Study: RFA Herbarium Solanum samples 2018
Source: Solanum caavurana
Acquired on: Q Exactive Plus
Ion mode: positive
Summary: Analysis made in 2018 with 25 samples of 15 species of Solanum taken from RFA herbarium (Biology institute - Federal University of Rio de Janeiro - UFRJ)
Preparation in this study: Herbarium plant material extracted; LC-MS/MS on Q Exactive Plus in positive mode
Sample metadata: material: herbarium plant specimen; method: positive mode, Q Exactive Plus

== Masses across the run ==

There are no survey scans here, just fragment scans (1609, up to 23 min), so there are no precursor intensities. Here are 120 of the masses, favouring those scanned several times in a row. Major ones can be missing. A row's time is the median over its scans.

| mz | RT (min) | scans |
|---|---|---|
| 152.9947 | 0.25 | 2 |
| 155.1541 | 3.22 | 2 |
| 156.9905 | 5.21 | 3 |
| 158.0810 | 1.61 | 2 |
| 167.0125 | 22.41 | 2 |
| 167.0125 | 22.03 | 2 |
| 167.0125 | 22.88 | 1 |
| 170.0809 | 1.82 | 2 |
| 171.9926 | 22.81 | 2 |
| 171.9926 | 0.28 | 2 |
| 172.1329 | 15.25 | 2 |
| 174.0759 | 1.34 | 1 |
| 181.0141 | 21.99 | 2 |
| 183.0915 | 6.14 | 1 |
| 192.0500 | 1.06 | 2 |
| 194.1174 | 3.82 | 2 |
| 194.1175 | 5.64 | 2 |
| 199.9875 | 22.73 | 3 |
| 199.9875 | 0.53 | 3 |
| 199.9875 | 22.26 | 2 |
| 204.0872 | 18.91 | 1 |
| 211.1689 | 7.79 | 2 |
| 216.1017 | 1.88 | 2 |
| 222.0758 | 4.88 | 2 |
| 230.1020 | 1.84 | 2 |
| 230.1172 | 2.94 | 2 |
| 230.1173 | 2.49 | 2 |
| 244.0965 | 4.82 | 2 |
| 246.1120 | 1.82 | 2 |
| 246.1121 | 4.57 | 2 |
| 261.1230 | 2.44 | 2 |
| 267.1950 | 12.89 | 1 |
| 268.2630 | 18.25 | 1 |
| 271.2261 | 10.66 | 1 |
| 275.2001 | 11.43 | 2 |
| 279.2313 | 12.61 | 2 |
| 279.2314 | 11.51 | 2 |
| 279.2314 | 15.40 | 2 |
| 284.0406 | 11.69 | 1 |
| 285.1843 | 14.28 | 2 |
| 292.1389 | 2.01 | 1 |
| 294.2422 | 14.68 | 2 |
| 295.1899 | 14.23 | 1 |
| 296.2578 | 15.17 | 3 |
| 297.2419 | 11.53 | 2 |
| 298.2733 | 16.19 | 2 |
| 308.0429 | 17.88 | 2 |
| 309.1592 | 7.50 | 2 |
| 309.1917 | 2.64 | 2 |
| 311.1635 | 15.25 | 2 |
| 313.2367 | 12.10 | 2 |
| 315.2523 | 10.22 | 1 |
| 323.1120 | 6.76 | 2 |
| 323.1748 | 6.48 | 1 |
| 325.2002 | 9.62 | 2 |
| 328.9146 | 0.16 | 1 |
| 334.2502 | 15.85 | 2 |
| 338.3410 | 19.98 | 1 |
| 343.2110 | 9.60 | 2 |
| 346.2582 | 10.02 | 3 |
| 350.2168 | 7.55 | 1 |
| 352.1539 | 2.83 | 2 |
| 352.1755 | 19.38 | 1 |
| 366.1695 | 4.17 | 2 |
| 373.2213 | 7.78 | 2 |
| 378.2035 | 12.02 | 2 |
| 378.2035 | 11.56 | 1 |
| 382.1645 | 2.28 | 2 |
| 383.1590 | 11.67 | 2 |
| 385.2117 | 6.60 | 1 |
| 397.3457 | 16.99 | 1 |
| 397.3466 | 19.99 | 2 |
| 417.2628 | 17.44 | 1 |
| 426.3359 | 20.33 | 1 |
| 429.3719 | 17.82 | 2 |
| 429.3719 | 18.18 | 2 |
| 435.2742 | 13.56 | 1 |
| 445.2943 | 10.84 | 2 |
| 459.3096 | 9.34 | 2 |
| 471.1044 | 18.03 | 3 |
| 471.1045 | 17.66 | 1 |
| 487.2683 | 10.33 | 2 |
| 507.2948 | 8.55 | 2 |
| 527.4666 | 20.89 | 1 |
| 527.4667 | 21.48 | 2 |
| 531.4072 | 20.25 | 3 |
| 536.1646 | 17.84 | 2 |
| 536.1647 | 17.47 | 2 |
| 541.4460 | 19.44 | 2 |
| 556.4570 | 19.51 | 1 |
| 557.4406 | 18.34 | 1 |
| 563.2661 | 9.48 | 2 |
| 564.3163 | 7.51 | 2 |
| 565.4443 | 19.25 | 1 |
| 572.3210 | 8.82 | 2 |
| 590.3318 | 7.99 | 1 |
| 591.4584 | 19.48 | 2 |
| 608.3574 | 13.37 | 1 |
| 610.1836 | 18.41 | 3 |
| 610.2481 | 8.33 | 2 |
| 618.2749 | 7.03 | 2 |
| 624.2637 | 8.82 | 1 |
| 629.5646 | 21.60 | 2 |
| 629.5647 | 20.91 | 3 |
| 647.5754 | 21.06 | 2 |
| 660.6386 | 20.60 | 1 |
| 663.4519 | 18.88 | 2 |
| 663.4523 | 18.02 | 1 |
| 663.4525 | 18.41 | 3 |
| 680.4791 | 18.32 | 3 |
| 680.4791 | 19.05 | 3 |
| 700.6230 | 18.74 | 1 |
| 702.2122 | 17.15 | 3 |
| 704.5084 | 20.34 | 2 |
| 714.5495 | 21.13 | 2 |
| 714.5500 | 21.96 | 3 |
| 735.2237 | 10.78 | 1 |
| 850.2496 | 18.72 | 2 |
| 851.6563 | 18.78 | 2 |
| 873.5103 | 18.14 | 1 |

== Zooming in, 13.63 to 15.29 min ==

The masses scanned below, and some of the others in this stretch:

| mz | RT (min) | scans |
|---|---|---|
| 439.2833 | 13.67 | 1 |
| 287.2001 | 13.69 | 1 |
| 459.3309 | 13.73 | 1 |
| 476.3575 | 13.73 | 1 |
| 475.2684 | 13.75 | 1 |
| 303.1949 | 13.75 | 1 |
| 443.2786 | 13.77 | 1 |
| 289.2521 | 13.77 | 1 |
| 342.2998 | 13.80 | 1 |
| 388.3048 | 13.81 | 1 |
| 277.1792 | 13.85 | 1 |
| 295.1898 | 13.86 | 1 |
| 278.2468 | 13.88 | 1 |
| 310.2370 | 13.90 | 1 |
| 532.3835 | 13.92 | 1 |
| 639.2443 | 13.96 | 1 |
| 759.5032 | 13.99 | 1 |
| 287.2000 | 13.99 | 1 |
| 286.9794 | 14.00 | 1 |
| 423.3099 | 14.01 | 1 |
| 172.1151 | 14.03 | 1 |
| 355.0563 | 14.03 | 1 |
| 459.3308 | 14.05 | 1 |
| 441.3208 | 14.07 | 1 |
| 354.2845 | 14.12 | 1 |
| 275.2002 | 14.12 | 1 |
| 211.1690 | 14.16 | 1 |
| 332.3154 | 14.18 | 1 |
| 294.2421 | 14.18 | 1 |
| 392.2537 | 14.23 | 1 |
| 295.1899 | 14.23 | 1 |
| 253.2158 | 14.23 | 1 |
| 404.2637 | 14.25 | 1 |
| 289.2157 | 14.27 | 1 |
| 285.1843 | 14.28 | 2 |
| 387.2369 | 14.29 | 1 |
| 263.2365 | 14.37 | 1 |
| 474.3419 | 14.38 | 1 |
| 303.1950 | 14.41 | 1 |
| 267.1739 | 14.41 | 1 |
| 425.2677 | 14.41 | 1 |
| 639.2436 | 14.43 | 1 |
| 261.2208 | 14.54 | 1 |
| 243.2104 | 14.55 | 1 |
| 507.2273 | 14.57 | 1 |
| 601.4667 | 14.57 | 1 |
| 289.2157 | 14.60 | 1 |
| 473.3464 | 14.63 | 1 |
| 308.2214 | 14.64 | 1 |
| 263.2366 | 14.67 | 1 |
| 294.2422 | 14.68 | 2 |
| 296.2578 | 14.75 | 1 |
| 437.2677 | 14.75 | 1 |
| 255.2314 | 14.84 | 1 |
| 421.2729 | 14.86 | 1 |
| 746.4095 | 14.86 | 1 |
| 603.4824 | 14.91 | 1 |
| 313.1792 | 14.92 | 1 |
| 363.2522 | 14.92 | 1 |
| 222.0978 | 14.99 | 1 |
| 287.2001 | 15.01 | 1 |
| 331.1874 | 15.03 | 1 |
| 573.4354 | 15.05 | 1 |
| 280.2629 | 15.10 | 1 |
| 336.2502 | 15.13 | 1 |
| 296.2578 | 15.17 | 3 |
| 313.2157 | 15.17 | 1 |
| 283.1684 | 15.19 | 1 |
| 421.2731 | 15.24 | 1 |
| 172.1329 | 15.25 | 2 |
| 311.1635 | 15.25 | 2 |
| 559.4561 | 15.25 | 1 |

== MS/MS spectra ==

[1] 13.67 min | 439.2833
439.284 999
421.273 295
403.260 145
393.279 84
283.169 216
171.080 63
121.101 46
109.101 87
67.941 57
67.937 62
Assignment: Ion formula C28H39O4+; adduct and structure open.
Peak formulas, by exact mass: 109.101: C8H13+ | 121.101: C9H13+ | 171.080: C12H11O+ | 283.169: C19H23O2+ | 393.279: C27H37O2+ loss of CH2O2 | 421.273: C28H37O3+ loss of H2O | 439.284: C28H39O4+ (precursor)

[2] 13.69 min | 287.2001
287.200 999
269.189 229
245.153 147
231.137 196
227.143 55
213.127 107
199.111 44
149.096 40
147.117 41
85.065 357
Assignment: Ion formula C19H27O2+; adduct and structure open.
Peak formulas, by exact mass: 85.065: C5H9O+ | 147.117: C11H15+ | 149.096: C10H13O+ | 199.111: C14H15O+ loss of C5H12O | 213.127: C15H17O+ loss of C4H10O | 227.143: C16H19O+ loss of C3H8O | 231.137: C15H19O2+ loss of C4H8 | 245.153: C16H21O2+ loss of C3H6 | 269.189: C19H25O+ loss of H2O | 287.200: C19H27O2+ (precursor)

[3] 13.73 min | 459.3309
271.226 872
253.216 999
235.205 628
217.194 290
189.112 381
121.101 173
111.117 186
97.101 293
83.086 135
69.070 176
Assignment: Ranked ion formulas (unconfirmed): C25H47O7+ 0.85. Top candidate: [M+H]+ of C25H46O7. If C25H47O7+: assigned product ions: 271.226 C16H31O3+, 253.216 C16H29O2+, 235.205 C16H27O+, 217.194 C16H25+, 189.112 C9H17O4+, 121.101 C9H13+, 111.117 C8H15+, 97.101 C7H13+, 83.086 C6H11+, 69.070 C5H9+. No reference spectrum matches.

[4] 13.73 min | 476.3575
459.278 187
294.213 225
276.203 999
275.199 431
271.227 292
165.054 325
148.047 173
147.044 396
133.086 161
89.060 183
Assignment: By mass alone: 133.086 C6H13O3+, 89.060 C4H9O2+. No formula scored well. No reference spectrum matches.

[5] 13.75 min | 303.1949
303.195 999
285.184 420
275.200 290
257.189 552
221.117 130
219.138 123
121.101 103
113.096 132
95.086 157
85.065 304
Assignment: Ion formula C19H27O3+; adduct and structure open.
Peak formulas, by exact mass: 85.065: C5H9O+ | 95.086: C7H11+ | 113.096: C7H13O+ | 121.101: C9H13+ | 219.138: C14H19O2+ loss of C5H8O | 221.117: C13H17O3+ loss of C6H10 | 257.189: C18H25O+ loss of CH2O2 | 275.200: C18H27O2+ loss of CO | 285.184: C19H25O2+ loss of H2O | 303.195: C19H27O3+ (precursor)

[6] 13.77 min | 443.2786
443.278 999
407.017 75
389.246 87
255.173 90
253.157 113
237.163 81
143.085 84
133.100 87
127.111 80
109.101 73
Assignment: Best ion formula, uncertain: C27H39O5+.
Peak formulas, by exact mass: 109.101: C8H13+ | 127.111: C8H15O+ | 133.100: C10H13+ | 143.085: C11H11+ | 237.163: C18H21+ | 253.157: C18H21O+ | 443.278: C27H39O5+ (precursor)

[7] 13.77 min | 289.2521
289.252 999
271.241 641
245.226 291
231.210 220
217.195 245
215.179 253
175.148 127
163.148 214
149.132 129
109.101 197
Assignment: Ion formula C20H33O+; adduct and structure open.
Peak formulas, by exact mass: 109.101: C8H13+ | 149.132: C11H17+ | 163.148: C12H19+ | 175.148: C13H19+ | 215.179: C16H23+ loss of C4H10O | 217.195: C16H25+ loss of C4H8O | 231.210: C17H27+ loss of C3H6O | 245.226: C18H29+ loss of C2H4O | 271.241: C20H31+ loss of H2O | 289.252: C20H33O+ (precursor)

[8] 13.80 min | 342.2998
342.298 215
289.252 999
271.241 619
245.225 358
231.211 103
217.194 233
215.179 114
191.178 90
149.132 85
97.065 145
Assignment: Ion formula C20H40NO3+; adduct and structure open.
Peak formulas, by exact mass: 97.065: C6H9O+ | 149.132: C11H17+ | 231.211: C17H27+ | 271.241: C20H31+ | 289.252: C20H33O+ loss of 2 H2O + NH3 | 342.298: C20H40NO3+ (precursor)

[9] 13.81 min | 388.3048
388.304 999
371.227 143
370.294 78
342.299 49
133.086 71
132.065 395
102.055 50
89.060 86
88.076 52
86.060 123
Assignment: Ion C21H42NO5+, likely [M+H]+ of C21H41NO5; structure open.
Peak formulas, by exact mass: 86.060: C4H8NO+ | 88.076: C4H10NO+ | 102.055: C4H8NO2+ | 132.065: C5H10NO3+ | 342.299: C20H40NO3+ loss of CH2O2 | 370.294: C21H40NO4+ loss of H2O | 388.304: C21H42NO5+ (precursor)

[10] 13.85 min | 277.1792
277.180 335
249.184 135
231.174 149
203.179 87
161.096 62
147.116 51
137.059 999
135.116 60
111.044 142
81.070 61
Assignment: Ion formula C17H25O3+; adduct and structure open.
Peak formulas, by exact mass: 81.070: C6H9+ | 111.044: C6H7O2+ | 135.116: C10H15+ | 137.059: C8H9O2+ | 147.116: C11H15+ | 161.096: C11H13O+ | 203.179: C15H23+ loss of C2H2O3 | 231.174: C16H23O+ loss of CH2O2 | 249.184: C16H25O2+ loss of CO | 277.180: C17H25O3+ (precursor)

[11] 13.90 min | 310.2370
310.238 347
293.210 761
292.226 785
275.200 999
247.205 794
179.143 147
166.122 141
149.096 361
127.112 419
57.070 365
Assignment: Ion formula C18H32NO3+; adduct and structure open.
Peak formulas, by exact mass: 57.070: C4H9+ | 127.112: C8H15O+ | 149.096: C10H13O+ | 166.122: C10H16NO+ | 179.143: C12H19O+ | 247.205: C17H27O+ loss of CH5NO2 | 275.200: C18H27O2+ loss of H2O + NH3 | 292.226: C18H30NO2+ loss of H2O | 293.210: C18H29O3+ loss of NH3 | 310.238: C18H32NO3+ (precursor)

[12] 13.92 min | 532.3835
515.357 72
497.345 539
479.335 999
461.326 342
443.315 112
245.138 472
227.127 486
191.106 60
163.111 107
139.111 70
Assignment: Ion C28H54NO8+, likely [M+NH4]+ of C28H50O8; structure open.
Peak formulas, by exact mass: 139.111: C9H15O+ | 163.111: C11H15O+ | 191.106: C12H15O2+ | 227.127: C12H19O4+ | 245.138: C12H21O5+ | 443.315: C28H43O4+ | 461.326: C28H45O5+ | 479.335: C28H47O6+ loss of 2 H2O + NH3 | 497.345: C28H49O7+ loss of H2O + NH3 | 515.357: C28H51O8+ loss of NH3

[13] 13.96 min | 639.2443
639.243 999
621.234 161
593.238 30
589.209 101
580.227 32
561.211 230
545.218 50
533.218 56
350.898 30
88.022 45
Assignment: Ion C35H35N4O8+, likely [M+H]+ of C35H34N4O8; structure open. Class: Tetrapyrroles and derivatives.
Peak formulas, by exact mass: 561.211: C30H31N3O8+• | 589.209: C34H29N4O6+ | 593.238: C34H33N4O6+ loss of CH2O2 | 621.234: C35H33N4O7+ loss of H2O | 639.243: C35H35N4O8+ (precursor)

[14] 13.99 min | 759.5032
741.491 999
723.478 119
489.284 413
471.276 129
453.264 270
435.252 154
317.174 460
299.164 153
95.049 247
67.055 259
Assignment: Best ion formula, uncertain: C44H71O10+.
Peak formulas, by exact mass: 67.055: C5H7+ | 95.049: C6H7O+ | 299.164: C19H23O3+ | 317.174: C19H25O4+ | 453.264: C28H37O5+ | 489.284: C28H41O7+ | 741.491: C44H69O9+ loss of H2O

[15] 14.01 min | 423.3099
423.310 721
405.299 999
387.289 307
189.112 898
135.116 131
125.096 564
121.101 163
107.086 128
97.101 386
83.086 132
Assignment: Best ion formula, uncertain: C25H43O5+.
Peak formulas, by exact mass: 83.086: C6H11+ | 97.101: C7H13+ | 107.086: C8H11+ | 121.101: C9H13+ | 125.096: C8H13O+ | 135.116: C10H15+ | 189.112: C9H17O4+ | 387.289: C25H39O3+ loss of 2 H2O | 405.299: C25H41O4+ loss of H2O | 423.310: C25H43O5+ (precursor)

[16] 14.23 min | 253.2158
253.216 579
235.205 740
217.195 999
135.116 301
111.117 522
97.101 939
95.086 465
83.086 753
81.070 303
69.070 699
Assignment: A weak lead: FA 16:1;O, C16H30O3, [M+H-H2O]+.
Peak formulas, by exact mass: 69.070: C5H9+ | 81.070: C6H9+ | 83.086: C6H11+ | 95.086: C7H11+ | 97.101: C7H13+ | 111.117: C8H15+ | 135.116: C10H15+ | 217.195: C16H25+ loss of 2 H2O | 235.205: C16H27O+ loss of H2O | 253.216: C16H29O2+ (precursor)

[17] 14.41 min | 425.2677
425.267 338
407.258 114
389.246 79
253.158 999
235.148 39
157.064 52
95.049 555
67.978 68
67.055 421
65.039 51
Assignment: Tentatively withalongolide F, CC1=C(CO)C(=O)OC(C(C)C2CCC3C4CC=C5C=CC(=O)C5(C)C4CCC23C)C1 or a related isomer (C27H36O4, [M+H]+).
Peak formulas, by exact mass: 65.039: C5H5+ | 67.055: C5H7+ | 95.049: C6H7O+ | 157.064: C11H9O+ | 253.158: C18H21O+ | 407.258: C27H35O3+ loss of H2O | 425.267: C27H37O4+ (precursor)
Chance of each structure for C27H36O4 [M+H]+: withalongolide F, CC1=C(CO)C(=O)OC(C(C)C2CCC3C4CC=C5C=CC(=O)C5(C)C4CCC23C)C1: 0.27 | not listed: 0.73

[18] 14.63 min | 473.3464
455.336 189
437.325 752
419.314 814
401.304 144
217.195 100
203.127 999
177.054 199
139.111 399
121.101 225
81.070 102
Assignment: Ion C26H49O7+; neutral C26H48O7, RDBE 3; structure open.
Peak formulas, by exact mass: 81.070: C6H9+ | 121.101: C9H13+ | 139.111: C9H15O+ | 177.054: C10H9O3+ | 203.127: C10H19O4+ | 217.195: C16H25+ | 401.304: C26H41O3+ | 419.314: C26H43O4+ loss of 3 H2O | 437.325: C26H45O5+ loss of 2 H2O | 455.336: C26H47O6+ loss of H2O

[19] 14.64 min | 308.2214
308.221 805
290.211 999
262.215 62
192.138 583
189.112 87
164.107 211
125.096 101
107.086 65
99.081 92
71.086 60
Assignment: Ion C18H30NO3+, likely [M+H]+ of C18H29NO3; structure open.
Peak formulas, by exact mass: 71.086: C5H11+ | 99.081: C6H11O+ | 107.086: C8H11+ | 125.096: C8H13O+ | 164.107: C10H14NO+ | 192.138: C12H18NO+ | 262.215: C17H28NO+ loss of CH2O2 | 290.211: C18H28NO2+ loss of H2O | 308.221: C18H30NO3+ (precursor)
Chance of each structure for C18H29NO3 [M+H]+: CCCCCc1ccc(C(=O)CCCCCCCC(=O)O)[nH]1 (in silico): 0.18 | not listed: 0.82

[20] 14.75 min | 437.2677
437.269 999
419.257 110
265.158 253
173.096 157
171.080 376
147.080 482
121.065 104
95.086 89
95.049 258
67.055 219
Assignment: Ion formula C28H37O4+; adduct and structure open. Class: Steroids and steroid derivatives.
Peak formulas, by exact mass: 67.055: C5H7+ | 95.049: C6H7O+ | 95.086: C7H11+ | 121.065: C8H9O+ | 147.080: C10H11O+ | 171.080: C12H11O+ | 173.096: C12H13O+ | 265.158: C19H21O+ | 419.257: C28H35O3+ loss of H2O | 437.269: C28H37O4+ (precursor)

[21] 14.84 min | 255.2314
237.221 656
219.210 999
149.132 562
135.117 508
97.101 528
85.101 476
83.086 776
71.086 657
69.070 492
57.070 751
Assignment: Ion formula C16H31O2+; adduct and structure open. Class: Fatty Acyls.
Peak formulas, by exact mass: 57.070: C4H9+ | 69.070: C5H9+ | 71.086: C5H11+ | 83.086: C6H11+ | 85.101: C6H13+ | 97.101: C7H13+ | 135.117: C10H15+ | 219.210: C16H27+ loss of 2 H2O | 237.221: C16H29O+ loss of H2O

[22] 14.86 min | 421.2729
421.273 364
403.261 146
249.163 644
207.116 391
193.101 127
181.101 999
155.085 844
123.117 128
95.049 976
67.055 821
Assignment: Ion formula C28H37O3+; adduct and structure open.
Peak formulas, by exact mass: 67.055: C5H7+ | 95.049: C6H7O+ | 123.117: C9H15+ | 155.085: C12H11+ | 181.101: C14H13+ | 193.101: C15H13+ | 207.116: C16H15+ | 249.163: C19H21+ | 421.273: C28H37O3+ (precursor)

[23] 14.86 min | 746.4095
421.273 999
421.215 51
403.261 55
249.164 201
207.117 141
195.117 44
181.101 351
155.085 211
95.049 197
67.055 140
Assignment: By mass alone: 155.085 C12H11+, 95.049 C6H7O+. No formula scored well. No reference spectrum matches.

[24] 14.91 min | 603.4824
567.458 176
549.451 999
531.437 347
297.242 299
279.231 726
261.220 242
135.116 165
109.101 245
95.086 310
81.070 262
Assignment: Ion C34H67O8+, likely [M+H]+ of C34H66O8; structure open.
Peak formulas, by exact mass: 81.070: C6H9+ | 95.086: C7H11+ | 109.101: C8H13+ | 135.116: C10H15+ | 279.231: C18H31O2+ | 297.242: C18H33O3+ | 549.451: C34H61O5+ loss of 3 H2O

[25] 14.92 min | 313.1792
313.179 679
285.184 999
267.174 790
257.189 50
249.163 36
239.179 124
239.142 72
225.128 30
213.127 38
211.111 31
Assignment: Ion formula C20H25O3+; adduct and structure open.
Peak formulas, by exact mass: 239.142: C17H19O+ loss of C3H6O2 | 239.179: C18H23+ loss of C2H2O3 | 257.189: C18H25O+ loss of C2O2 | 267.174: C19H23O+ loss of CH2O2 | 285.184: C19H25O2+ loss of CO | 313.179: C20H25O3+ (precursor)

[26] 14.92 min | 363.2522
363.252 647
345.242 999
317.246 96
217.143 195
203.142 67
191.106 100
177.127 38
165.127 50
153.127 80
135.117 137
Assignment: Ion formula C22H35O4+; adduct and structure open. Class: Organooxygen compounds.
Peak formulas, by exact mass: 135.117: C10H15+ | 153.127: C10H17O+ | 165.127: C11H17O+ | 191.106: C12H15O2+ | 203.142: C14H19O+ | 217.143: C11H21O4+ | 317.246: C21H33O2+ loss of CH2O2 | 345.242: C22H33O3+ loss of H2O | 363.252: C22H35O4+ (precursor)

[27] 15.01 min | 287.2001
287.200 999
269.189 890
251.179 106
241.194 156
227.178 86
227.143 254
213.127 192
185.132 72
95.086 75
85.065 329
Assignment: Ion C19H27O2+, likely [M+H]+ of C19H26O2; structure open.
Peak formulas, by exact mass: 85.065: C5H9O+ | 95.086: C7H11+ | 185.132: C14H17+ | 213.127: C15H17O+ loss of C4H10O | 227.143: C16H19O+ loss of C3H8O | 241.194: C18H25+ loss of CH2O2 | 251.179: C19H23+ loss of 2 H2O | 269.189: C19H25O+ loss of H2O | 287.200: C19H27O2+ (precursor)
Chance of each structure for C19H26O2 [M+H]+: 19-Nor-4-hydroxyabieta-8,11,13-trien-7-one, CC(C)c1ccc2c(c1)C(=O)CC1C(C)(O)CCCC21C: 0.15 | not listed: 0.85

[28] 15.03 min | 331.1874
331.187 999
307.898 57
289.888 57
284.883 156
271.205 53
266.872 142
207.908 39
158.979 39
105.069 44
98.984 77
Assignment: Ion formula C18H28NaO4+; adduct and structure open. Another ion of the same compound would help confirm this.

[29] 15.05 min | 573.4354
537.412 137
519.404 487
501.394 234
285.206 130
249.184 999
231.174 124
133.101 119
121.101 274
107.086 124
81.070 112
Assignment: Losses from the precursor: 3 H2O to 519.404. Ranked ion formulas (unconfirmed): C32H61O8+ 0.83. Top candidate: [M+H]+ of C32H60O8. If C32H61O8+: assigned ions: 519.404 C32H55O5+, 501.394 C32H53O4+, 285.206 C16H29O4+, 249.184 C16H25O2+, 231.174 C16H23O+, 133.101 C10H13+, 121.101 C9H13+, 107.086 C8H11+, 81.070 C6H9+. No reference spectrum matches.

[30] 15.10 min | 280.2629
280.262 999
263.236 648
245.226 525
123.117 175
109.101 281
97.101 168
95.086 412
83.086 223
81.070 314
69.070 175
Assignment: A weak lead: FA 18:2 amide, C18H33NO, [M+H]+.
Peak formulas, by exact mass: 69.070: C5H9+ | 81.070: C6H9+ | 83.086: C6H11+ | 95.086: C7H11+ | 97.101: C7H13+ | 109.101: C8H13+ | 123.117: C9H15+ | 245.226: C18H29+ loss of H2O + NH3 | 263.236: C18H31O+ loss of NH3 | 280.262: C18H34NO+ (precursor)

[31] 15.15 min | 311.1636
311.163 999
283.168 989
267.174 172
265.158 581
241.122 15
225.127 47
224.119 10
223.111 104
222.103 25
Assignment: Ion formula C20H23O3+; adduct and structure open.
Peak formulas, by exact mass: 223.111: C16H15O+ loss of C4H8O2 | 225.127: C16H17O+ loss of C4H6O2 | 265.158: C19H21O+ loss of CH2O2 | 267.174: C19H23O+ loss of CO2 | 283.168: C19H23O2+ loss of CO | 311.163: C20H23O3+ (precursor)

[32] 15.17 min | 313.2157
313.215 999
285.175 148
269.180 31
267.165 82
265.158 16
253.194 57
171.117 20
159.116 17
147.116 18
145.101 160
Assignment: Best ion formula, uncertain: C21H29O2+.

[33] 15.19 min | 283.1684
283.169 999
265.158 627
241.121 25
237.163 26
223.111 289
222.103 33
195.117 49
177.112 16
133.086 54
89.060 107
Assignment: Ion formula C19H23O2+; adduct and structure open.
Peak formulas, by exact mass: 195.117: C15H15+ loss of C4H8O2 | 223.111: C16H15O+ loss of C3H8O | 237.163: C18H21+ loss of CH2O2 | 265.158: C19H21O+ loss of H2O | 283.169: C19H23O2+ (precursor)

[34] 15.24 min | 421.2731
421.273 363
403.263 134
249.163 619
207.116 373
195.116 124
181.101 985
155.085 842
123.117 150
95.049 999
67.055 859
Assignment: Ion formula C28H37O3+; adduct and structure open.
Peak formulas, by exact mass: 67.055: C5H7+ | 95.049: C6H7O+ | 123.117: C9H15+ | 155.085: C12H11+ | 181.101: C14H13+ | 195.116: C15H15+ | 207.116: C16H15+ | 249.163: C19H21+ | 403.263: C28H35O2+ loss of H2O | 421.273: C28H37O3+ (precursor)

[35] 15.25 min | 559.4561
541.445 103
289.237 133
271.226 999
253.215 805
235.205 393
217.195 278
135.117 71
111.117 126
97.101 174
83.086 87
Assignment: Best ion formula, uncertain: C32H63O7+. Another ion of the same compound would help confirm this.
Peak formulas, by exact mass: 83.086: C6H11+ | 97.101: C7H13+ | 111.117: C8H15+ | 135.117: C10H15+ | 217.195: C16H25+ | 235.205: C16H27O+ | 253.215: C16H29O2+ | 271.226: C16H31O3+ | 289.237: C16H33O4+ | 541.445: C32H61O6+ loss of H2O

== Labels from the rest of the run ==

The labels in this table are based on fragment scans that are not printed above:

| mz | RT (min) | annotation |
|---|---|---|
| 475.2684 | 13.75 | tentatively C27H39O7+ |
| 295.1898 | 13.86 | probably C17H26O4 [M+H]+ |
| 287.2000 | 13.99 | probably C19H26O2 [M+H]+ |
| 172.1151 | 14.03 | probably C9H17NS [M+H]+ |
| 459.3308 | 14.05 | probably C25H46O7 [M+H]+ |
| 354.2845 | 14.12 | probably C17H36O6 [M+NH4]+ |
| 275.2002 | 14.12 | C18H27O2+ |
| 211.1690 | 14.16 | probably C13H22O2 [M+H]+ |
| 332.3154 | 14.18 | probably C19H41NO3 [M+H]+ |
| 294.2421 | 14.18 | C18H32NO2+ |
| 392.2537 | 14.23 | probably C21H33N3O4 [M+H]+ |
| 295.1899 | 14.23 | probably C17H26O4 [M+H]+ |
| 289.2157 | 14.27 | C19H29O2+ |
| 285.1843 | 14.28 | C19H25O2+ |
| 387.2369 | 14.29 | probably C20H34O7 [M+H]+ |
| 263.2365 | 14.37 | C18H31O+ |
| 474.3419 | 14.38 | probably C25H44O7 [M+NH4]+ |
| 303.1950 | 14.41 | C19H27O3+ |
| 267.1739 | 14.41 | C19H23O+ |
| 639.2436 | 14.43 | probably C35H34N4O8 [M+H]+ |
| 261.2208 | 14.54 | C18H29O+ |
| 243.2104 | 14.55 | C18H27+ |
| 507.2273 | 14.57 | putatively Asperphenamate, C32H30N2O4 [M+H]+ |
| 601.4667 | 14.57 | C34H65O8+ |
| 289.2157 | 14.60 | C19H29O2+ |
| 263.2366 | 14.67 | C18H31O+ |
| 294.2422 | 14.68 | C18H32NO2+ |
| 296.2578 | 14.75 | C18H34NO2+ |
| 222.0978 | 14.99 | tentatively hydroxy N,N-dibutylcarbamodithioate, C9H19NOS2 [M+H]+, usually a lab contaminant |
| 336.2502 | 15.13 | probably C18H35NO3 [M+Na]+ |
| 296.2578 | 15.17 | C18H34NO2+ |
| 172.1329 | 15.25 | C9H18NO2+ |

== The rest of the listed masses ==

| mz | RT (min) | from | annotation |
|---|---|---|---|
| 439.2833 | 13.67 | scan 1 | C28H39O4+ |
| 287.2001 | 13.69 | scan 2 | C19H27O2+ |
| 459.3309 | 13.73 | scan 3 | no label |
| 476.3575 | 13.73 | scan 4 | no label |
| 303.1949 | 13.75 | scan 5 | C19H27O3+ |
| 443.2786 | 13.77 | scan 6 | tentatively C27H39O5+ |
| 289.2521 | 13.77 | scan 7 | C20H33O+ |
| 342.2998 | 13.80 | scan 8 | C20H40NO3+ |
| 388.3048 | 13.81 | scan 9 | probably C21H41NO5 [M+H]+ |
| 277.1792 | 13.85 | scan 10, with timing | probably [M+H-H2O]+ of the molecule that gives 295.1898 (C17H26O4) |
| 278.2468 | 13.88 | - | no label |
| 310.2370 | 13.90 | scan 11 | C18H32NO3+ |
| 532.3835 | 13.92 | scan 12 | probably C28H50O8 [M+NH4]+ |
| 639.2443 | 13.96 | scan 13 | probably C35H34N4O8 [M+H]+ |
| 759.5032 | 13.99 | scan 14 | tentatively C44H71O10+ |
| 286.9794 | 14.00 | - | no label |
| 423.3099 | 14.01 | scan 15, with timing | probably [M+H-2H2O]+ of the molecule that gives 459.3308 (C25H46O7) |
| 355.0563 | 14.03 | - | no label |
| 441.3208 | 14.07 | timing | probably [M+H-H2O]+ of the molecule that gives 459.3308 (C25H46O7) |
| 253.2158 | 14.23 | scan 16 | tentatively FA 16:1;O, C16H30O3 [M+H-H2O]+ |
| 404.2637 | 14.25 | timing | probably [M+NH4]+ of the molecule that gives 387.2369 (C20H34O7) |
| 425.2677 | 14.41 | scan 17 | tentatively withalongolide F or an isomer, C27H36O4 [M+H]+ |
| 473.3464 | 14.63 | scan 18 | C26H49O7+ |
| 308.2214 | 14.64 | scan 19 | probably C18H29NO3 [M+H]+ |
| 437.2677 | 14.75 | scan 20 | C28H37O4+ |
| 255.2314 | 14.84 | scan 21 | C16H31O2+ |
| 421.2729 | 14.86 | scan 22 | C28H37O3+ |
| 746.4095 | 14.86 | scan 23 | no label |
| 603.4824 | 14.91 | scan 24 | probably C34H66O8 [M+H]+ |
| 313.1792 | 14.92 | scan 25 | C20H25O3+ |
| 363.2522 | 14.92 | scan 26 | C22H35O4+ |
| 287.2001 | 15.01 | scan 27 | probably C19H26O2 [M+H]+ |
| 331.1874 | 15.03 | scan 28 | probably C18H28NaO4+ |
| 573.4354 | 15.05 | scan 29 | no label |
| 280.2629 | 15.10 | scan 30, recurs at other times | tentatively FA 18:2 amide, C18H33NO [M+H]+ (perhaps background, or a peak's tail) |
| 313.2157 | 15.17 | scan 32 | tentatively C21H29O2+ |
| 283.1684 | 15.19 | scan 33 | C19H23O2+ |
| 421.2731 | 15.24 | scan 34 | C28H37O3+ |
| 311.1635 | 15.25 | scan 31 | C20H23O3+ |
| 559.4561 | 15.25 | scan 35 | tentatively C32H63O7+ |

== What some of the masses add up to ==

- At 13.86 min, 2 masses probably come from one molecule, C17H26O4: 295.1898 [M+H]+ and 277.1792 [M+H-H2O]+.
- At 14.05 min, 3 masses probably come from one molecule, C25H46O7: 459.3308 [M+H]+, 441.3208 [M+H-H2O]+ and 423.3099 [M+H-2H2O]+.
- At 14.29 min, 2 masses probably come from one molecule, C20H34O7: 387.2369 [M+H]+ and 404.2637 [M+NH4]+.